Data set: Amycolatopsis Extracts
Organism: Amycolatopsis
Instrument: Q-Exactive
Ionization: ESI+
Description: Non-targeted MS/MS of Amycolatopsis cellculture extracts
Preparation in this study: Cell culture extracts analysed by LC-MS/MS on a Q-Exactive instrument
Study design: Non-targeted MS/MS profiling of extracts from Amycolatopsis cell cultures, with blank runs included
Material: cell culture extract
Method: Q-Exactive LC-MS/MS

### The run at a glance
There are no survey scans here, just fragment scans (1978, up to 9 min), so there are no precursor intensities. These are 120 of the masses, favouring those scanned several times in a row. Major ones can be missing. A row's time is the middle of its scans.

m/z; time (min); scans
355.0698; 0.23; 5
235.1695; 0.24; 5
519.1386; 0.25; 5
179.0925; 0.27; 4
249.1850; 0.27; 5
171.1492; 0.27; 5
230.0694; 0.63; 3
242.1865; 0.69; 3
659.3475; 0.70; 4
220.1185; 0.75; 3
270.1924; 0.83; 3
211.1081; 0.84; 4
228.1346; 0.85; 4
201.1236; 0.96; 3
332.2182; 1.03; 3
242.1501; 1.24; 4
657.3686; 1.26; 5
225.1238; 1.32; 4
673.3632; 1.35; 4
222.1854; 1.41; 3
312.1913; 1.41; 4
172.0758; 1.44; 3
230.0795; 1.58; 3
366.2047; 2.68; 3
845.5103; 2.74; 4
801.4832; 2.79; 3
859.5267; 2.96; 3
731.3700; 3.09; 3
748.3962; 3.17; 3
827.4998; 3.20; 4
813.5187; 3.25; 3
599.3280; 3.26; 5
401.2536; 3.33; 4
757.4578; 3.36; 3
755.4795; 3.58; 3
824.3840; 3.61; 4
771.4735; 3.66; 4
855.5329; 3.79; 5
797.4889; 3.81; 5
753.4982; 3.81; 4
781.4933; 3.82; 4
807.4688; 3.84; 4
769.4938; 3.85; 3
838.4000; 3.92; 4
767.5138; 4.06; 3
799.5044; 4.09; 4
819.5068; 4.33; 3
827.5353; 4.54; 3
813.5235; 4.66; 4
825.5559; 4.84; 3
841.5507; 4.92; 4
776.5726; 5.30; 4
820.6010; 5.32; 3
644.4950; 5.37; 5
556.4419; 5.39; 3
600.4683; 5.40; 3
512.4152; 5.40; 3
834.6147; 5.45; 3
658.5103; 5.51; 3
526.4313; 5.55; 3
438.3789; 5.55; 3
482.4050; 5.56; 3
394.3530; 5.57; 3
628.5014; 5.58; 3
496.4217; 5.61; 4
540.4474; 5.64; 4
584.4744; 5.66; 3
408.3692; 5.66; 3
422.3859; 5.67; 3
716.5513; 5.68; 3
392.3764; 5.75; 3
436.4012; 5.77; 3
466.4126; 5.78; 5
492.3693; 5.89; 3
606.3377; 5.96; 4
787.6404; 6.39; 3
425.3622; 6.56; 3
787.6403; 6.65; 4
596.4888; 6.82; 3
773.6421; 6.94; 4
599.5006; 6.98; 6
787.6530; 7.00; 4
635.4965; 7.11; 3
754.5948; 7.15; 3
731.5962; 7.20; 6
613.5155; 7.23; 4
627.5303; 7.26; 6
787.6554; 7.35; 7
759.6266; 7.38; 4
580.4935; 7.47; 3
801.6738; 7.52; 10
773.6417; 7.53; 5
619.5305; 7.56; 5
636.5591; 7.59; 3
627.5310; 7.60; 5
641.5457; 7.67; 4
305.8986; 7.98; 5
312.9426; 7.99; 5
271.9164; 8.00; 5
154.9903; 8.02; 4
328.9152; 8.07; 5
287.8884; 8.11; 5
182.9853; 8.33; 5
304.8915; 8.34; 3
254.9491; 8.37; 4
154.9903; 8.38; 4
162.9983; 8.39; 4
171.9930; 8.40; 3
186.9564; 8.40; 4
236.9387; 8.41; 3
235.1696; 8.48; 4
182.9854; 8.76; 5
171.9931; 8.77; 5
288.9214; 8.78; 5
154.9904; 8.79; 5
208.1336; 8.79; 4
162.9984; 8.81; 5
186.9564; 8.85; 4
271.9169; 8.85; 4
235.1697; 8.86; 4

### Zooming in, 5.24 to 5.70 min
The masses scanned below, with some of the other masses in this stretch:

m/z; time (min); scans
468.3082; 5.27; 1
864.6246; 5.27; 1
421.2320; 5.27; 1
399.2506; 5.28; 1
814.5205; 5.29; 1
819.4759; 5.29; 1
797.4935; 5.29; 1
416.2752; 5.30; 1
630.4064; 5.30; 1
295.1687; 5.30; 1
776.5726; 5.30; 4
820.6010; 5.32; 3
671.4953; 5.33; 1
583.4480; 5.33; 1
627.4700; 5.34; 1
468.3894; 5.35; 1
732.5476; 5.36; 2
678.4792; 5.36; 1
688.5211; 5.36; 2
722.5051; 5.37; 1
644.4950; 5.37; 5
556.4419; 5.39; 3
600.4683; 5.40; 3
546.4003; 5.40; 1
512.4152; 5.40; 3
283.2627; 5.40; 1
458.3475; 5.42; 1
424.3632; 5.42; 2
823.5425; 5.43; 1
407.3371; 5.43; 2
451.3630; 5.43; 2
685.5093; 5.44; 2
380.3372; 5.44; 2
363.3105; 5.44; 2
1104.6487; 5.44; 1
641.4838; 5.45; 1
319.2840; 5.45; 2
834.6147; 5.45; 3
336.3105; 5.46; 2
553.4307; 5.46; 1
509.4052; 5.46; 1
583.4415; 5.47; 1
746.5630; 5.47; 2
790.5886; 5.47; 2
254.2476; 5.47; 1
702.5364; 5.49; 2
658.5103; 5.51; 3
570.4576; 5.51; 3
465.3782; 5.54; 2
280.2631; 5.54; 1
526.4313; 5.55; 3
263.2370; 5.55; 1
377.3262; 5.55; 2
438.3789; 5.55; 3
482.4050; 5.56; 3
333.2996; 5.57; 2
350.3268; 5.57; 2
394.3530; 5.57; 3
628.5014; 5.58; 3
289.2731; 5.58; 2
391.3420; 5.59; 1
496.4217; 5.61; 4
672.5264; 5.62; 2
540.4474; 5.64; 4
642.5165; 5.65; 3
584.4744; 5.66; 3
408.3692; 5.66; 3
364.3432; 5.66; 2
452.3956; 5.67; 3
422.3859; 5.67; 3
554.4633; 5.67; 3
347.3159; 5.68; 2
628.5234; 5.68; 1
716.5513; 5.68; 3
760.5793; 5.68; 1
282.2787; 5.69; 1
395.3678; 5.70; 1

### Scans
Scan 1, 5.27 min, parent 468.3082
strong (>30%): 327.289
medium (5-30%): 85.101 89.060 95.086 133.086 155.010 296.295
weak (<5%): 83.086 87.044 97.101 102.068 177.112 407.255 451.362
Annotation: lysophosphatidylethanolamine; LPE 17:0; C22H46NO7P; [M+H]+.
Assigned peaks: 85.101 C6H13+; 89.060 C4H9O2+; 95.086 C7H11+; 133.086 C6H13O3+; 155.010 C3H8O5P+; 177.112 C8H17O4+; 296.295 C19H38NO+; 327.289 C20H39O3+; 407.255 C20H40O6P+ (loss of C2H7NO)

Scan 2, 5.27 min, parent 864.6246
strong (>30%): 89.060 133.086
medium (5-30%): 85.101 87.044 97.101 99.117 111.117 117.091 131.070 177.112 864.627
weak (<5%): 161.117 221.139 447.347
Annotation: Likely formula C42H86O16 ([M+NH4]+, ion C42H90NO16+).
Assigned peaks: 85.101 C6H13+; 87.044 C4H7O2+; 89.060 C4H9O2+; 97.101 C7H13+; 99.117 C7H15+; 111.117 C8H15+; 117.091 C6H13O2+; 131.070 C6H11O3+; 133.086 C6H13O3+; 177.112 C8H17O4+; 447.347 C28H47O4+; 864.627 C42H90NO16+ (precursor)

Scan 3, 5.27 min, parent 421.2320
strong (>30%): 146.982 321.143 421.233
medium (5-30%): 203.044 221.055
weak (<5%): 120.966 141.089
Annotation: The ion is C18H39NaO7P+.
Assigned peaks: 141.089 C6H14NaO2+; 146.982 C2H5NaO4P+; 203.044 C6H13NaO4P+; 221.055 C6H15NaO5P+; 321.143 C12H27NaO6P+; 421.233 C18H39NaO7P+ (precursor)

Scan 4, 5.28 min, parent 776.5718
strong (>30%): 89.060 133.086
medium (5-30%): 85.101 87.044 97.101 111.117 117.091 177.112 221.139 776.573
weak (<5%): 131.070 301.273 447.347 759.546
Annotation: Likely formula C38H78O14 ([M+NH4]+, ion C38H82NO14+).
Assigned peaks: 85.101 C6H13+; 87.044 C4H7O2+; 89.060 C4H9O2+; 97.101 C7H13+; 111.117 C8H15+; 117.091 C6H13O2+; 131.070 C6H11O3+; 133.086 C6H13O3+; 177.112 C8H17O4+; 221.139 C10H21O5+; 301.273 C18H37O3+; 759.546 C38H79O14+ (loss of NH3); 776.573 C38H82NO14+ (precursor)

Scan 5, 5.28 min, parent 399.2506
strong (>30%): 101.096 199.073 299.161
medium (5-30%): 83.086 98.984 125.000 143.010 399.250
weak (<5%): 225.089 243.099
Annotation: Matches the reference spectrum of Tri(butoxyethyl)phosphate. Formula C18H39O7P, ion [M+H]+, structure CCCCOCCOP(=O)(OCCOCCCC)OCCOCCCC. Isomers are not excluded.
Assigned peaks: 83.086 C6H11+; 98.984 H4O4P+; 101.096 C6H13O+ (*CCOCCCC); 125.000 C2H6O4P+; 143.010 C2H8O5P+; 199.073 C6H16O5P+; 225.089 C8H18O5P+; 243.099 C8H20O6P+; 299.161 C12H28O6P+ (*OP(=O)(OCCOCCCC)OCCOCCCC); 399.250 C18H40O7P+ (precursor)

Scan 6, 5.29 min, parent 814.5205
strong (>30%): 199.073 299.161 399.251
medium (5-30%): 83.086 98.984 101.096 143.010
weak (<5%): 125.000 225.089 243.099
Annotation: Comes out with scan 5, and together they fit one molecule, C18H39O7P, as [M+H]+ there and [2M+NH4]+ here. Likely Tri(butoxyethyl)phosphate, CCCCOCCOP(=O)(OCCOCCCC)OCCOCCCC (C18H39O7P, [2M+NH4]+). Class: Organic phosphoric acids and derivatives. This ion alone may not settle the call.
Assigned peaks: 83.086 C6H11+; 98.984 H4O4P+; 101.096 C6H13O+ (*CCOCCCC); 143.010 C2H8O5P+; 199.073 C6H16O5P+; 299.161 C12H28O6P+ (*OP(=O)(OCCOCCCC)OCCOCCCC); 399.251 C18H40O7P+

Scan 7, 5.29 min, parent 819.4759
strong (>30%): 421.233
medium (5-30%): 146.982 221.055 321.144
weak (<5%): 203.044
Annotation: Appears at about the same time as scan 5, and together they fit one molecule, C18H39O7P, as [M+H]+ there and [2M+Na]+ here. So this ion is probably C36H78NaO14P2+.
Assigned peaks: 221.055 C6H15NaO5P+; 321.144 C12H27NaO6P+; 421.233 C18H39NaO7P+

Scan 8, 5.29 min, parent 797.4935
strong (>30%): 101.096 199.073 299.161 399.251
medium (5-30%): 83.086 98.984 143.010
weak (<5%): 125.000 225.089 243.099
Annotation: Appears at about the same time as scan 5, and the two masses fit one molecule, C18H39O7P, as [M+H]+ there and [2M+H]+ here. The ion is then C36H79O14P2+.
Assigned peaks: 83.086 C6H11+; 98.984 H4O4P+; 101.096 C6H13O+; 125.000 C2H6O4P+; 143.010 C2H8O5P+; 199.073 C6H16O5P+; 299.161 C12H28O6P+; 399.251 C18H40O7P+

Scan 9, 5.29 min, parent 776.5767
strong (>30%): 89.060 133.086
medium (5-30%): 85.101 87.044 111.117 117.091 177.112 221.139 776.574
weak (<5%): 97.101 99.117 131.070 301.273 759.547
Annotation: Likely formula C38H78O14 ([M+NH4]+, ion C38H82NO14+). Class: Organooxygen compounds.
Assigned peaks: 85.101 C6H13+; 87.044 C4H7O2+; 89.060 C4H9O2+; 97.101 C7H13+; 99.117 C7H15+; 111.117 C8H15+; 117.091 C6H13O2+; 131.070 C6H11O3+; 133.086 C6H13O3+; 177.112 C8H17O4+; 221.139 C10H21O5+; 301.273 C18H37O3+; 759.547 C38H79O14+ (loss of NH3); 776.574 C38H82NO14+ (precursor)

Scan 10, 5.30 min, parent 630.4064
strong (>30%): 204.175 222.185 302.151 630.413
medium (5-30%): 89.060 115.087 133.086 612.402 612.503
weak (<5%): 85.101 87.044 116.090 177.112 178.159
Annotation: Small ions: 115.087 C5H11N2O+, 89.060 C4H9O2+. Possible markers: 89.060 (polyethylene glycol unit).

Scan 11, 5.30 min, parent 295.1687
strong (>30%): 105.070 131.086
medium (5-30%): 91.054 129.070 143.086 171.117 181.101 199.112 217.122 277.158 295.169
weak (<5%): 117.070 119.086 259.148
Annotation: Likely formula C20H22O2 ([M+H]+, ion C20H23O2+).
Assigned peaks: 91.054 C7H7+; 105.070 C8H9+; 117.070 C9H9+; 119.086 C9H11+; 129.070 C10H9+; 131.086 C10H11+; 143.086 C11H11+; 171.117 C13H15+; 181.101 C14H13+; 199.112 C14H15O+ (loss of C6H8O); 217.122 C14H17O2+ (loss of C6H6); 259.148 C20H19+ (loss of 2 H2O); 277.158 C20H21O+ (loss of H2O); 295.169 C20H23O2+ (precursor)

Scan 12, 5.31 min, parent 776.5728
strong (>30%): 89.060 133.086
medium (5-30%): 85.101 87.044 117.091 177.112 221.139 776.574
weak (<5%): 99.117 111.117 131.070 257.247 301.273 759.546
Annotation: Likely formula C38H78O14 ([M+NH4]+, ion C38H82NO14+).
Assigned peaks: 85.101 C6H13+; 87.044 C4H7O2+; 89.060 C4H9O2+; 99.117 C7H15+; 111.117 C8H15+; 117.091 C6H13O2+; 131.070 C6H11O3+; 133.086 C6H13O3+; 177.112 C8H17O4+; 221.139 C10H21O5+; 759.546 C38H79O14+ (loss of NH3); 776.574 C38H82NO14+ (precursor)

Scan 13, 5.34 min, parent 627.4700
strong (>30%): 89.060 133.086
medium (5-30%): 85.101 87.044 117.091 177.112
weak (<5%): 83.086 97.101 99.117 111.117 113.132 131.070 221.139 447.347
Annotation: Tentatively CCCCCCCCCCCCOCCOCCOCCOCCOCCOCCOCCOCCOCCOCCO or a related isomer (C32H66O11, [M+H]+).
Assigned peaks: 85.101 C6H13+; 87.044 C4H7O2+; 89.060 C4H9O2+; 97.101 C7H13+; 111.117 C8H15+; 117.091 C6H13O2+; 133.086 C6H13O3+; 177.112 C8H17O4+

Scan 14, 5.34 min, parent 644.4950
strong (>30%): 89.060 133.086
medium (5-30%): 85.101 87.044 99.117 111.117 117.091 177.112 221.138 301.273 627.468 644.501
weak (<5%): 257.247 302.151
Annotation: Comes out with scan 13, and together they fit one molecule, C32H66O11, as [M+H]+ there and [M+NH4]+ here. The ion is then C32H70NO11+.
Assigned peaks: 85.101 C6H13+; 87.044 C4H7O2+; 89.060 C4H9O2+; 99.117 C7H15+; 111.117 C8H15+; 117.091 C6H13O2+; 133.086 C6H13O3+; 177.112 C8H17O4+; 221.138 C10H21O5+; 257.247 C16H33O2+; 301.273 C18H37O3+; 627.468 C32H67O11+ (loss of NH3); 644.501 C32H70NO11+ (precursor)

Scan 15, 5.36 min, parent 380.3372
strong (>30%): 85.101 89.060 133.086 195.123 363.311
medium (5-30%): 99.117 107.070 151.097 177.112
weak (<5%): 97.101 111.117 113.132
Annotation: Likely 3,6,9,12-Tetraoxatetracosan-1-ol, CCCCCCCCCCCCOCCOCCOCCOCCO or a close isomer (C20H42O5, [M+NH4]+).
Assigned peaks: 85.101 C6H13+; 97.101 C7H13+; 99.117 C7H15+; 107.070 C4H11O3+; 111.117 C8H15+; 151.097 C6H15O4+; 195.123 C8H19O5+; 363.311 C20H43O5+ (loss of NH3)

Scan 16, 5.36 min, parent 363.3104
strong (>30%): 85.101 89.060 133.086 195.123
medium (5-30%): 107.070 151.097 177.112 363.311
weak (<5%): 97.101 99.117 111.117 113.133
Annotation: Elutes with scan 15, and the two masses fit one molecule, C20H42O5, as [M+NH4]+ there and [M+H]+ here. The ion is then C20H43O5+.
Assigned peaks: 85.101 C6H13+; 99.117 C7H15+; 107.070 C4H11O3+; 111.117 C8H15+; 151.097 C6H15O4+; 195.123 C8H19O5+; 363.311 C20H43O5+ (precursor)

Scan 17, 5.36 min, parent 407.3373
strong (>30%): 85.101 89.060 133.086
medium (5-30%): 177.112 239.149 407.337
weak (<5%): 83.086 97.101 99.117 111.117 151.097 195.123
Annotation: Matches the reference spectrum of Laureth-5. Formula C22H46O6, ion [M+H]+, structure CCCCCCCCCCCCOCCOCCOCCOCCOCCO. Branching and double-bond position are not determined by this spectrum.
Assigned peaks: 85.101 C6H13+; 97.101 C7H13+; 99.117 C7H15+; 111.117 C8H15+; 151.097 C6H15O4+; 195.123 C8H19O5+; 239.149 C10H23O6+; 407.337 C22H47O6+ (precursor)

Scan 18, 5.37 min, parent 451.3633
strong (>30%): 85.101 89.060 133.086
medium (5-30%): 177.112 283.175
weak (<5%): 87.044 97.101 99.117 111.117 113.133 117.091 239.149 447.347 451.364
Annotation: The ion is C24H51O7+. Class: Organooxygen compounds.
Assigned peaks: 85.101 C6H13+; 97.101 C7H13+; 99.117 C7H15+; 111.117 C8H15+; 283.175 C12H27O7+; 451.364 C24H51O7+ (precursor)

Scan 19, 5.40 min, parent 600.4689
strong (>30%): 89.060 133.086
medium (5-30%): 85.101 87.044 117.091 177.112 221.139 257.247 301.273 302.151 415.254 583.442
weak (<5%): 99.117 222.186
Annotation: Likely formula C30H62O10 ([M+NH4]+, ion C30H66NO10+).
Assigned peaks: 85.101 C6H13+; 87.044 C4H7O2+; 89.060 C4H9O2+; 99.117 C7H15+; 117.091 C6H13O2+; 133.086 C6H13O3+; 177.112 C8H17O4+; 221.139 C10H21O5+; 222.186 C14H24NO+; 257.247 C16H33O2+; 301.273 C18H37O3+; 415.254 C18H39O10+; 583.442 C30H63O10+ (loss of NH3)
Ranked candidates for C30H62O10 [M+NH4]+: CCCCCCCCCCOCC(C)OCC(C)OCCOCCOCCOCCOCCOCCOCCO, p=51%; Polidocanol, CCCCCCCCCCCCOCCOCCOCCOCCOCCOCCOCCOCCOCCO, p=3%; other, p=46%

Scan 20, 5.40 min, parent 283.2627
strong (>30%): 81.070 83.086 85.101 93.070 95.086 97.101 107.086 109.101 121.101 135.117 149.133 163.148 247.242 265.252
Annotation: The ion is C18H35O2+.
Assigned peaks: 81.070 C6H9+; 83.086 C6H11+; 85.101 C6H13+; 93.070 C7H9+; 95.086 C7H11+; 97.101 C7H13+; 107.086 C8H11+; 109.101 C8H13+; 121.101 C9H13+; 135.117 C10H15+; 149.133 C11H17+; 247.242 C18H31+ (loss of 2 H2O); 265.252 C18H33O+ (loss of H2O)

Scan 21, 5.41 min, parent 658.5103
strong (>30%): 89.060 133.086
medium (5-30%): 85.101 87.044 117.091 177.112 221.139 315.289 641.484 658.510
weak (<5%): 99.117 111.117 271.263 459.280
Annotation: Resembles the [M+NH4]+ spectrum of Polidocanol (CCCCCCCCCCCCOCCOCCOCCOCCOCCOCCOCCOCCOCCO, m/z 600.4681); the precursor differs by +C3H6O. Formula C33H68O11, [M+NH4]+. Treat the relationship as a lead only.
Assigned peaks: 85.101 C6H13+; 87.044 C4H7O2+; 89.060 C4H9O2+; 99.117 C7H15+; 111.117 C8H15+; 117.091 C6H13O2+; 133.086 C6H13O3+; 177.112 C8H17O4+; 221.139 C10H21O5+; 271.263 C17H35O2+; 315.289 C19H39O3+; 641.484 C33H69O11+ (loss of NH3); 658.510 C33H72NO11+ (precursor)

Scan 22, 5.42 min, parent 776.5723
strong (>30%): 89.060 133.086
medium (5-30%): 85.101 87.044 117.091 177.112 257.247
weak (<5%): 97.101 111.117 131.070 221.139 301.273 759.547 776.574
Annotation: Likely formula C38H78O14 ([M+NH4]+, ion C38H82NO14+).
Assigned peaks: 85.101 C6H13+; 87.044 C4H7O2+; 89.060 C4H9O2+; 117.091 C6H13O2+; 133.086 C6H13O3+; 177.112 C8H17O4+; 257.247 C16H33O2+; 301.273 C18H37O3+; 776.574 C38H82NO14+ (precursor)

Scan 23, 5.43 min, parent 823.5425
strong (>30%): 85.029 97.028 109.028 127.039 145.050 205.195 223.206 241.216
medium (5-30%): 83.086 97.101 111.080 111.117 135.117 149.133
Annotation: Best ion formula, uncertain: C40H80NaO15+. This ion alone may not settle the call.
Assigned peaks: 83.086 C6H11+; 85.029 C4H5O2+; 97.028 C5H5O2+; 97.101 C7H13+; 109.028 C6H5O2+; 111.080 C7H11O+; 111.117 C8H15+; 127.039 C6H7O3+; 135.117 C10H15+; 145.050 C6H9O4+; 149.133 C11H17+; 205.195 C15H25+; 223.206 C15H27O+; 241.216 C15H29O2+

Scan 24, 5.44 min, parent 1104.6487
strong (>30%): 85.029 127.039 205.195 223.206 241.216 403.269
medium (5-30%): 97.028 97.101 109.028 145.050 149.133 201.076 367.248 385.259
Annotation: Small ions: 149.133 C11H17+, 97.101 C7H13+, 85.029 C4H5O2+.

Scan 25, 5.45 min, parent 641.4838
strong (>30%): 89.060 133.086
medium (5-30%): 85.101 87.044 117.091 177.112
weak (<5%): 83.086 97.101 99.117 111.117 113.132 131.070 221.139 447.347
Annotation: Appears at about the same time as scan 21, and the two masses fit one molecule, C33H68O11, as [M+NH4]+ there and [M+H]+ here. Tentatively C13-Alcohol-10-ethoxylate, CCCCCCCCCCCCCOCCOCCOCCOCCOCCOCCOCCOCCOCCOCCO or a related isomer (C33H68O11, [M+H]+).
Assigned peaks: 85.101 C6H13+; 87.044 C4H7O2+; 89.060 C4H9O2+; 111.117 C8H15+; 117.091 C6H13O2+; 133.086 C6H13O3+; 177.112 C8H17O4+
Ranked candidates for C33H68O11 [M+H]+: C13-Alcohol-10-ethoxylate, CCCCCCCCCCCCCOCCOCCOCCOCCOCCOCCOCCOCCOCCOCCO, p=34%; CC(C)CCCCCCCCCCOCCOCCOCCOCCOCCOCCOCCOCCOCCOCCO, p=3%; other, p=63%

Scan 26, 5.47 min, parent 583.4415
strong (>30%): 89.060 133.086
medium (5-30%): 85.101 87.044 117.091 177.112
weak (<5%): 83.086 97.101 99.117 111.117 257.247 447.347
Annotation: Comes out with scan 19, and together they fit one molecule, C30H62O10, as [M+NH4]+ there and [M+H]+ here. Likely Polidocanol, CCCCCCCCCCCCOCCOCCOCCOCCOCCOCCOCCOCCOCCO or a close isomer (C30H62O10, [M+H]+).
Assigned peaks: 85.101 C6H13+; 87.044 C4H7O2+; 89.060 C4H9O2+; 117.091 C6H13O2+; 133.086 C6H13O3+; 177.112 C8H17O4+

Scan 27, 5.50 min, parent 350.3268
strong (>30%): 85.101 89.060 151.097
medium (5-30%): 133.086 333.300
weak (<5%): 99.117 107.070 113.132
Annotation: Tentatively 2-[2-(2-tridecoxyethoxy)ethoxy]ethanol, CCCCCCCCCCCCCOCCOCCOCCO or a related isomer (C19H40O4, [M+NH4]+).
Assigned peaks: 85.101 C6H13+; 99.117 C7H15+; 107.070 C4H11O3+; 151.097 C6H15O4+; 333.300 C19H41O4+ (loss of NH3)

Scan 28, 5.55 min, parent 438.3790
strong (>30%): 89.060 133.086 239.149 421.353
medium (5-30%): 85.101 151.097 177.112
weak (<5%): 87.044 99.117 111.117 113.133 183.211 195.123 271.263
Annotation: Likely formula C23H48O6 ([M+NH4]+, ion C23H52NO6+).
Assigned peaks: 85.101 C6H13+; 151.097 C6H15O4+; 195.123 C8H19O5+; 239.149 C10H23O6+; 421.353 C23H49O6+ (loss of NH3)

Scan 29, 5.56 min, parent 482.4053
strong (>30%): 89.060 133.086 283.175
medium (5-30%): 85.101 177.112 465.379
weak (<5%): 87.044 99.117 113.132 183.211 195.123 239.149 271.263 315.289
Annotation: Likely formula C25H52O7 ([M+NH4]+, ion C25H56NO7+).
Assigned peaks: 85.101 C6H13+; 195.123 C8H19O5+; 283.175 C12H27O7+; 465.379 C25H53O7+ (loss of NH3)

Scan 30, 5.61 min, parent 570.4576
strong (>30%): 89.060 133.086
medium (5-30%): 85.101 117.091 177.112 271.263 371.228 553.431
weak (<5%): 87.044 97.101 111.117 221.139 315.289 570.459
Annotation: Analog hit: Polidocanol | CCCCCCCCCCCCOCCOCCOCCOCCOCCOCCOCCOCCOCCO | [M+NH4]+ | delta -30.0106 | -CH2O. Likely C29H60O9, observed as [M+NH4]+. The formula is firmer than the structure.
Assigned peaks: 85.101 C6H13+; 87.044 C4H7O2+; 89.060 C4H9O2+; 97.101 C7H13+; 111.117 C8H15+; 117.091 C6H13O2+; 133.086 C6H13O3+; 177.112 C8H17O4+; 221.139 C10H21O5+; 271.263 C17H35O2+; 371.228 C16H35O9+; 553.431 C29H61O9+ (loss of NH3); 570.459 C29H64NO9+ (precursor)

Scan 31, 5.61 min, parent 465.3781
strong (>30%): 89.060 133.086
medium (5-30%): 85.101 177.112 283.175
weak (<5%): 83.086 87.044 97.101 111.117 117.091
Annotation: Elutes with scan 29, and the two masses fit one molecule, C25H52O7, as [M+NH4]+ there and [M+H]+ here. So this ion is probably C25H53O7+.
Assigned peaks: 85.101 C6H13+; 283.175 C12H27O7+

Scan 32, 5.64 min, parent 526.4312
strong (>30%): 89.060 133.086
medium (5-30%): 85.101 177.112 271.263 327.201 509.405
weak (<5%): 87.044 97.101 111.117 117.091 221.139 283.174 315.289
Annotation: Likely formula C27H56O8 ([M+NH4]+, ion C27H60NO8+).
Assigned peaks: 85.101 C6H13+; 87.044 C4H7O2+; 117.091 C6H13O2+; 271.263 C17H35O2+; 327.201 C14H31O8+; 509.405 C27H57O8+ (loss of NH3)
Ranked candidates for C27H56O8 [M+NH4]+: CCCCCCCCCCCCCOCCOCCOCCOCCOCCOCCOCCO, p=19%; CCCCCCCCCCCC(C)OCCOCCOCCOCCOCCOCCOCCO (in silico), p=10%; other, p=71%

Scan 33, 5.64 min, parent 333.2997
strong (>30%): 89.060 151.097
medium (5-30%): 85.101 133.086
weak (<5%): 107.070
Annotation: Elutes with scan 27, and the two masses fit one molecule, C19H40O4, as [M+NH4]+ there and [M+H]+ here. That would make the ion C19H41O4+.
Assigned peaks: 85.101 C6H13+; 107.070 C4H11O3+; 151.097 C6H15O4+

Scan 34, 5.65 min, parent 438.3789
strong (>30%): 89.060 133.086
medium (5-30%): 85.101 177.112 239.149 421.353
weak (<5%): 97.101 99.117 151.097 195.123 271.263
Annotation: Likely formula C23H48O6 ([M+NH4]+, ion C23H52NO6+).
Assigned peaks: 85.101 C6H13+; 151.097 C6H15O4+; 239.149 C10H23O6+; 421.353 C23H49O6+ (loss of NH3)

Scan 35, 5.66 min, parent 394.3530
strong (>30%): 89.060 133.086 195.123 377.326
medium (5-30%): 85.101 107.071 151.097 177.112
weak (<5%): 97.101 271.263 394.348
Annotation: Likely formula C21H44O5 ([M+NH4]+, ion C21H48NO5+).
Assigned peaks: 85.101 C6H13+; 107.071 C4H11O3+; 151.097 C6H15O4+; 195.123 C8H19O5+; 377.326 C21H45O5+ (loss of NH3)
Ranked candidates for C21H44O5 [M+NH4]+: 2-[2-[2-(2-tridecoxyethoxy)ethoxy]ethoxy]ethanol, CCCCCCCCCCCCCOCCOCCOCCOCCO, p=39%; 2-[2-[2-[2-(11-methyldodecoxy)ethoxy]ethoxy]ethoxy]ethanol, CC(C)CCCCCCCCCCOCCOCCOCCOCCO, p=11%; CCCCCCCCCC(C)CCOCCOCCOCCOCCO (in silico), p=3%; other, p=47%

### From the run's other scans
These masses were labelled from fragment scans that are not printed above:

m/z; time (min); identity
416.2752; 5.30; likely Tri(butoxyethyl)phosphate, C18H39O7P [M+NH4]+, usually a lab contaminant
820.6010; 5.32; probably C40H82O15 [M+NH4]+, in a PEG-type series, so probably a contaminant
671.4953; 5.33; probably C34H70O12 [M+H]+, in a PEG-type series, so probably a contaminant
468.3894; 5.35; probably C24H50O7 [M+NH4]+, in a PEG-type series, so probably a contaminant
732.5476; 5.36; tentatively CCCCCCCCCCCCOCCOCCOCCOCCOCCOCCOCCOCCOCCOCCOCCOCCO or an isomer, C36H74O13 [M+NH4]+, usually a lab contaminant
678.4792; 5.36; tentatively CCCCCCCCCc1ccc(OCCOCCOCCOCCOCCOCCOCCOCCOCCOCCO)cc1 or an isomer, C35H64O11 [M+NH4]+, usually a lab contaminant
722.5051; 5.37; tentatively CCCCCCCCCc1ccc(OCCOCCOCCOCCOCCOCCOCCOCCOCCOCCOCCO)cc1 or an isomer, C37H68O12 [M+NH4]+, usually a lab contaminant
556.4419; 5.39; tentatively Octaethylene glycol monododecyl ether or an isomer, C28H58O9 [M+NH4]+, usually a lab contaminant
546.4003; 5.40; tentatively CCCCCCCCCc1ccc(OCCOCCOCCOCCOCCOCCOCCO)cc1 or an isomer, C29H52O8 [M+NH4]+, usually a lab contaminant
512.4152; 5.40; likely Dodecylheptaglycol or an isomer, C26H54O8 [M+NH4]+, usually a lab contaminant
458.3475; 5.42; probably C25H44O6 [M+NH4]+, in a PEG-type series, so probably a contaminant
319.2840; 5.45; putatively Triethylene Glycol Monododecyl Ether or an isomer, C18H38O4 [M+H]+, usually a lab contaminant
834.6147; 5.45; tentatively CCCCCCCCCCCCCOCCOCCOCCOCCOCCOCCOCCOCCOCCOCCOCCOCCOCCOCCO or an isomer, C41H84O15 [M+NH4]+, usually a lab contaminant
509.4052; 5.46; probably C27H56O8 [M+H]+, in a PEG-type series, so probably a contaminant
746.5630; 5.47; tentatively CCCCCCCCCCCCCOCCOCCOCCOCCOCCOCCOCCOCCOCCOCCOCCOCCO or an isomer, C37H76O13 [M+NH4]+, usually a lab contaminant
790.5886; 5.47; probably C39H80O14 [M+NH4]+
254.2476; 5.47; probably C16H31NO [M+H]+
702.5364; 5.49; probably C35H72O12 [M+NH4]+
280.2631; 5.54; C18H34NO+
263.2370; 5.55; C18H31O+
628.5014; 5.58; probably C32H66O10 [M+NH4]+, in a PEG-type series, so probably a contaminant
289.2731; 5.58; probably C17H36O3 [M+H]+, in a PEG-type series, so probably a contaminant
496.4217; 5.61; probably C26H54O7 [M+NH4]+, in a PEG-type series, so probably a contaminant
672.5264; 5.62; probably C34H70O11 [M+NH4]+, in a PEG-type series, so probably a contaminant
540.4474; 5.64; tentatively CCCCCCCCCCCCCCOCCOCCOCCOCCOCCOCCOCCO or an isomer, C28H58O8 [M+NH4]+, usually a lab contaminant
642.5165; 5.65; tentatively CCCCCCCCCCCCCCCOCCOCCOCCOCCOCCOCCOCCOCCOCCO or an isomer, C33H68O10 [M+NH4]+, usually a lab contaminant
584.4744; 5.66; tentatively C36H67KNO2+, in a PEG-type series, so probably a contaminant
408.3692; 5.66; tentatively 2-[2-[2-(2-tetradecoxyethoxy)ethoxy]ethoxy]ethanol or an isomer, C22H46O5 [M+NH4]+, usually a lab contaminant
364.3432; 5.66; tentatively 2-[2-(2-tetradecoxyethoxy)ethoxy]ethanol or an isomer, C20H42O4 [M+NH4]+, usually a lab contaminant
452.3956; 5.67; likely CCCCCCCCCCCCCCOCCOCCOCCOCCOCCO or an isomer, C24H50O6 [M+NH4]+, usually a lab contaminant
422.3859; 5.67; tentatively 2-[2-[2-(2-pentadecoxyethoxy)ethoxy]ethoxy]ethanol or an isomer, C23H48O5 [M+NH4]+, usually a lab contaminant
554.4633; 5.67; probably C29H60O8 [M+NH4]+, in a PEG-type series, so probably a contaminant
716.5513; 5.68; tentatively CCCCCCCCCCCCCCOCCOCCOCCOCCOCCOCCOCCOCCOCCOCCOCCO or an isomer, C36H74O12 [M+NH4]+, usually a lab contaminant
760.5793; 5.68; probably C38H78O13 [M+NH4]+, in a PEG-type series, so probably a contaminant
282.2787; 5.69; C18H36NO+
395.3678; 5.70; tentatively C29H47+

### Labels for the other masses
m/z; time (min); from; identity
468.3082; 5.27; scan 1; LPE 17:0, C22H46NO7P [M+H]+
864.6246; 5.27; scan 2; probably C42H86O16 [M+NH4]+, in a PEG-type series, so probably a contaminant
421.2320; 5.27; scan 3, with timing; probably [M+Na]+ of the molecule that gives 399.2506 (putatively Tri(butoxyethyl)phosphate), usually a lab contaminant
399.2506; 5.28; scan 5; putatively Tri(butoxyethyl)phosphate, C18H39O7P [M+H]+, usually a lab contaminant
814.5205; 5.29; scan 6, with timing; probably [2M+NH4]+ of the molecule that gives 399.2506 (putatively Tri(butoxyethyl)phosphate), usually a lab contaminant
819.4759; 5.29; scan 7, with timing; probably [2M+Na]+ of the molecule that gives 399.2506 (putatively Tri(butoxyethyl)phosphate), usually a lab contaminant
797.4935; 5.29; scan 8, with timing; probably [2M+H]+ of the molecule that gives 399.2506 (putatively Tri(butoxyethyl)phosphate), usually a lab contaminant
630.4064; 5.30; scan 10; unknown
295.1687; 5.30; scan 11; probably C20H22O2 [M+H]+
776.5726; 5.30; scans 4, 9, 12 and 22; probably C38H78O14 [M+NH4]+, in a PEG-type series, so probably a contaminant
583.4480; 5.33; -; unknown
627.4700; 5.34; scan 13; tentatively CCCCCCCCCCCCOCCOCCOCCOCCOCCOCCOCCOCCOCCOCCO or an isomer, C32H66O11 [M+H]+, usually a lab contaminant
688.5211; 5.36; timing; probably [M+NH4]+ of the molecule that gives 671.4953 (C34H70O12), in a PEG-type series, so probably a contaminant
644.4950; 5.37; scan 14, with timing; probably [M+NH4]+ of the molecule that gives 627.4700 (tentatively CCCCCCCCCCCCOCCOCCOCCOCCOCCOCCOCCOCCOCCOCCO or an isomer), usually a lab contaminant
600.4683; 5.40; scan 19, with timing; probably [M+NH4]+ of the molecule that gives 583.4415 (likely Polidocanol or an isomer), usually a lab contaminant
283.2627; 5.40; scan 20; C18H35O2+
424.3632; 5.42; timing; probably [M+NH4]+ of the molecule that gives 407.3371 (putatively Laureth-5 or an isomer), usually a lab contaminant
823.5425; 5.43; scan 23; tentatively C40H80NaO15+
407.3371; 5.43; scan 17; putatively Laureth-5 or an isomer, C22H46O6 [M+H]+, usually a lab contaminant
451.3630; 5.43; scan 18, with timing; probably [M+H]+ of the molecule that gives 468.3894 (C24H50O7), in a PEG-type series, so probably a contaminant
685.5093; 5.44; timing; probably [M+H]+ of the molecule that gives 702.5364 (C35H72O12)
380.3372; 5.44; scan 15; likely 3,6,9,12-Tetraoxatetracosan-1-ol or an isomer, C20H42O5 [M+NH4]+, usually a lab contaminant
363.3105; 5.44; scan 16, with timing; probably [M+H]+ of the molecule that gives 380.3372 (likely 3,6,9,12-Tetraoxatetracosan-1-ol or an isomer), usually a lab contaminant
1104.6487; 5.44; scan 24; unknown
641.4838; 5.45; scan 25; tentatively C13-Alcohol-10-ethoxylate or an isomer, C33H68O11 [M+H]+, usually a lab contaminant
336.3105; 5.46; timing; probably [M+NH4]+ of the molecule that gives 319.2840 (putatively Triethylene Glycol Monododecyl Ether or an isomer), usually a lab contaminant
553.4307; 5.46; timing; probably [M+H]+ of the molecule that gives 570.4576 (C29H60O9), in a PEG-type series, so probably a contaminant
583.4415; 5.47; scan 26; likely Polidocanol or an isomer, C30H62O10 [M+H]+, usually a lab contaminant
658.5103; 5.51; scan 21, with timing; probably [M+NH4]+ of the molecule that gives 641.4838 (tentatively C13-Alcohol-10-ethoxylate or an isomer), usually a lab contaminant
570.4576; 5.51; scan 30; probably C29H60O9 [M+NH4]+, in a PEG-type series, so probably a contaminant
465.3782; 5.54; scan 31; probably C25H52O7 [M+H]+, in a PEG-type series, so probably a contaminant
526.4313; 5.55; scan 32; probably C27H56O8 [M+NH4]+, in a PEG-type series, so probably a contaminant
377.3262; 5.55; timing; probably [M+H]+ of the molecule that gives 394.3530 (C21H44O5), in a PEG-type series, so probably a contaminant
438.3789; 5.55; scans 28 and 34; probably C23H48O6 [M+NH4]+, in a PEG-type series, so probably a contaminant
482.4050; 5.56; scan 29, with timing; probably [M+NH4]+ of the molecule that gives 465.3782 (C25H52O7), in a PEG-type series, so probably a contaminant
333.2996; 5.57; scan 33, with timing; probably [M+H]+ of the molecule that gives 350.3268 (tentatively 2-[2-(2-tridecoxyethoxy)ethoxy]ethanol or an isomer), usually a lab contaminant
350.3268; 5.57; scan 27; tentatively 2-[2-(2-tridecoxyethoxy)ethoxy]ethanol or an isomer, C19H40O4 [M+NH4]+, usually a lab contaminant
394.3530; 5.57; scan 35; probably C21H44O5 [M+NH4]+, in a PEG-type series, so probably a contaminant
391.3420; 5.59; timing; probably [M+H]+ of the molecule that gives 408.3692 (C22H46O5), usually a lab contaminant
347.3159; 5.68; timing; probably [M+H]+ of the molecule that gives 364.3432 (tentatively 2-[2-(2-tetradecoxyethoxy)ethoxy]ethanol or an isomer), usually a lab contaminant
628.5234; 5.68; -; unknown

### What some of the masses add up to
- At 5.28 min, 5 masses probably come from one molecule, putatively Tri(butoxyethyl)phosphate (C18H39O7P), usually a lab contaminant: 399.2506 [M+H]+, 421.2320 [M+Na]+, 797.4935 [2M+H]+, 819.4759 [2M+Na]+ and 814.5205 [2M+NH4]+.
- At 5.33 min, 2 masses probably come from one molecule, C34H70O12, in a PEG-type series, so probably a contaminant: 671.4953 [M+H]+ and 688.5211 [M+NH4]+.
- At 5.34 min, 2 masses probably come from one molecule, tentatively CCCCCCCCCCCCOCCOCCOCCOCCOCCOCCOCCOCCOCCOCCO or an isomer (C32H66O11), usually a lab contaminant: 627.4700 [M+H]+ and 644.4950 [M+NH4]+.
- At 5.35 min, 2 masses probably come from one molecule, C24H50O7, in a PEG-type series, so probably a contaminant: 468.3894 [M+NH4]+ and 451.3630 [M+H]+.
- At 5.43 min, 2 masses probably come from one molecule, putatively Laureth-5 or an isomer (C22H46O6), usually a lab contaminant: 407.3371 [M+H]+ and 424.3632 [M+NH4]+.
- At 5.44 min, 2 masses probably come from one molecule, likely 3,6,9,12-Tetraoxatetracosan-1-ol or an isomer (C20H42O5), usually a lab contaminant: 380.3372 [M+NH4]+ and 363.3105 [M+H]+.
- At 5.45 min, 2 masses probably come from one molecule, tentatively C13-Alcohol-10-ethoxylate or an isomer (C33H68O11), usually a lab contaminant: 641.4838 [M+H]+ and 658.5103 [M+NH4]+.
- At 5.45 min, 2 masses probably come from one molecule, putatively Triethylene Glycol Monododecyl Ether or an isomer (C18H38O4), usually a lab contaminant: 319.2840 [M+H]+ and 336.3105 [M+NH4]+.
- At 5.47 min, 2 masses probably come from one molecule, likely Polidocanol or an isomer (C30H62O10), usually a lab contaminant: 583.4415 [M+H]+ and 600.4683 [M+NH4]+.
- At 5.49 min, 2 masses probably come from one molecule, C35H72O12: 702.5364 [M+NH4]+ and 685.5093 [M+H]+.
- At 5.51 min, 2 masses probably come from one molecule, C29H60O9, in a PEG-type series, so probably a contaminant: 570.4576 [M+NH4]+ and 553.4307 [M+H]+.
- At 5.54 min, 2 masses probably come from one molecule, C25H52O7, in a PEG-type series, so probably a contaminant: 465.3782 [M+H]+ and 482.4050 [M+NH4]+.
- At 5.57 min, 2 masses probably come from one molecule, tentatively 2-[2-(2-tridecoxyethoxy)ethoxy]ethanol or an isomer (C19H40O4), usually a lab contaminant: 350.3268 [M+NH4]+ and 333.2996 [M+H]+.
- At 5.57 min, 2 masses probably come from one molecule, C21H44O5, in a PEG-type series, so probably a contaminant: 394.3530 [M+NH4]+ and 377.3262 [M+H]+.
- At 5.66 min, 2 masses probably come from one molecule, tentatively 2-[2-[2-(2-tetradecoxyethoxy)ethoxy]ethoxy]ethanol or an isomer (C22H46O5), usually a lab contaminant: 408.3692 [M+NH4]+ and 391.3420 [M+H]+.
- At 5.66 min, 2 masses probably come from one molecule, tentatively 2-[2-(2-tetradecoxyethoxy)ethoxy]ethanol or an isomer (C20H42O4), usually a lab contaminant: 364.3432 [M+NH4]+ and 347.3159 [M+H]+.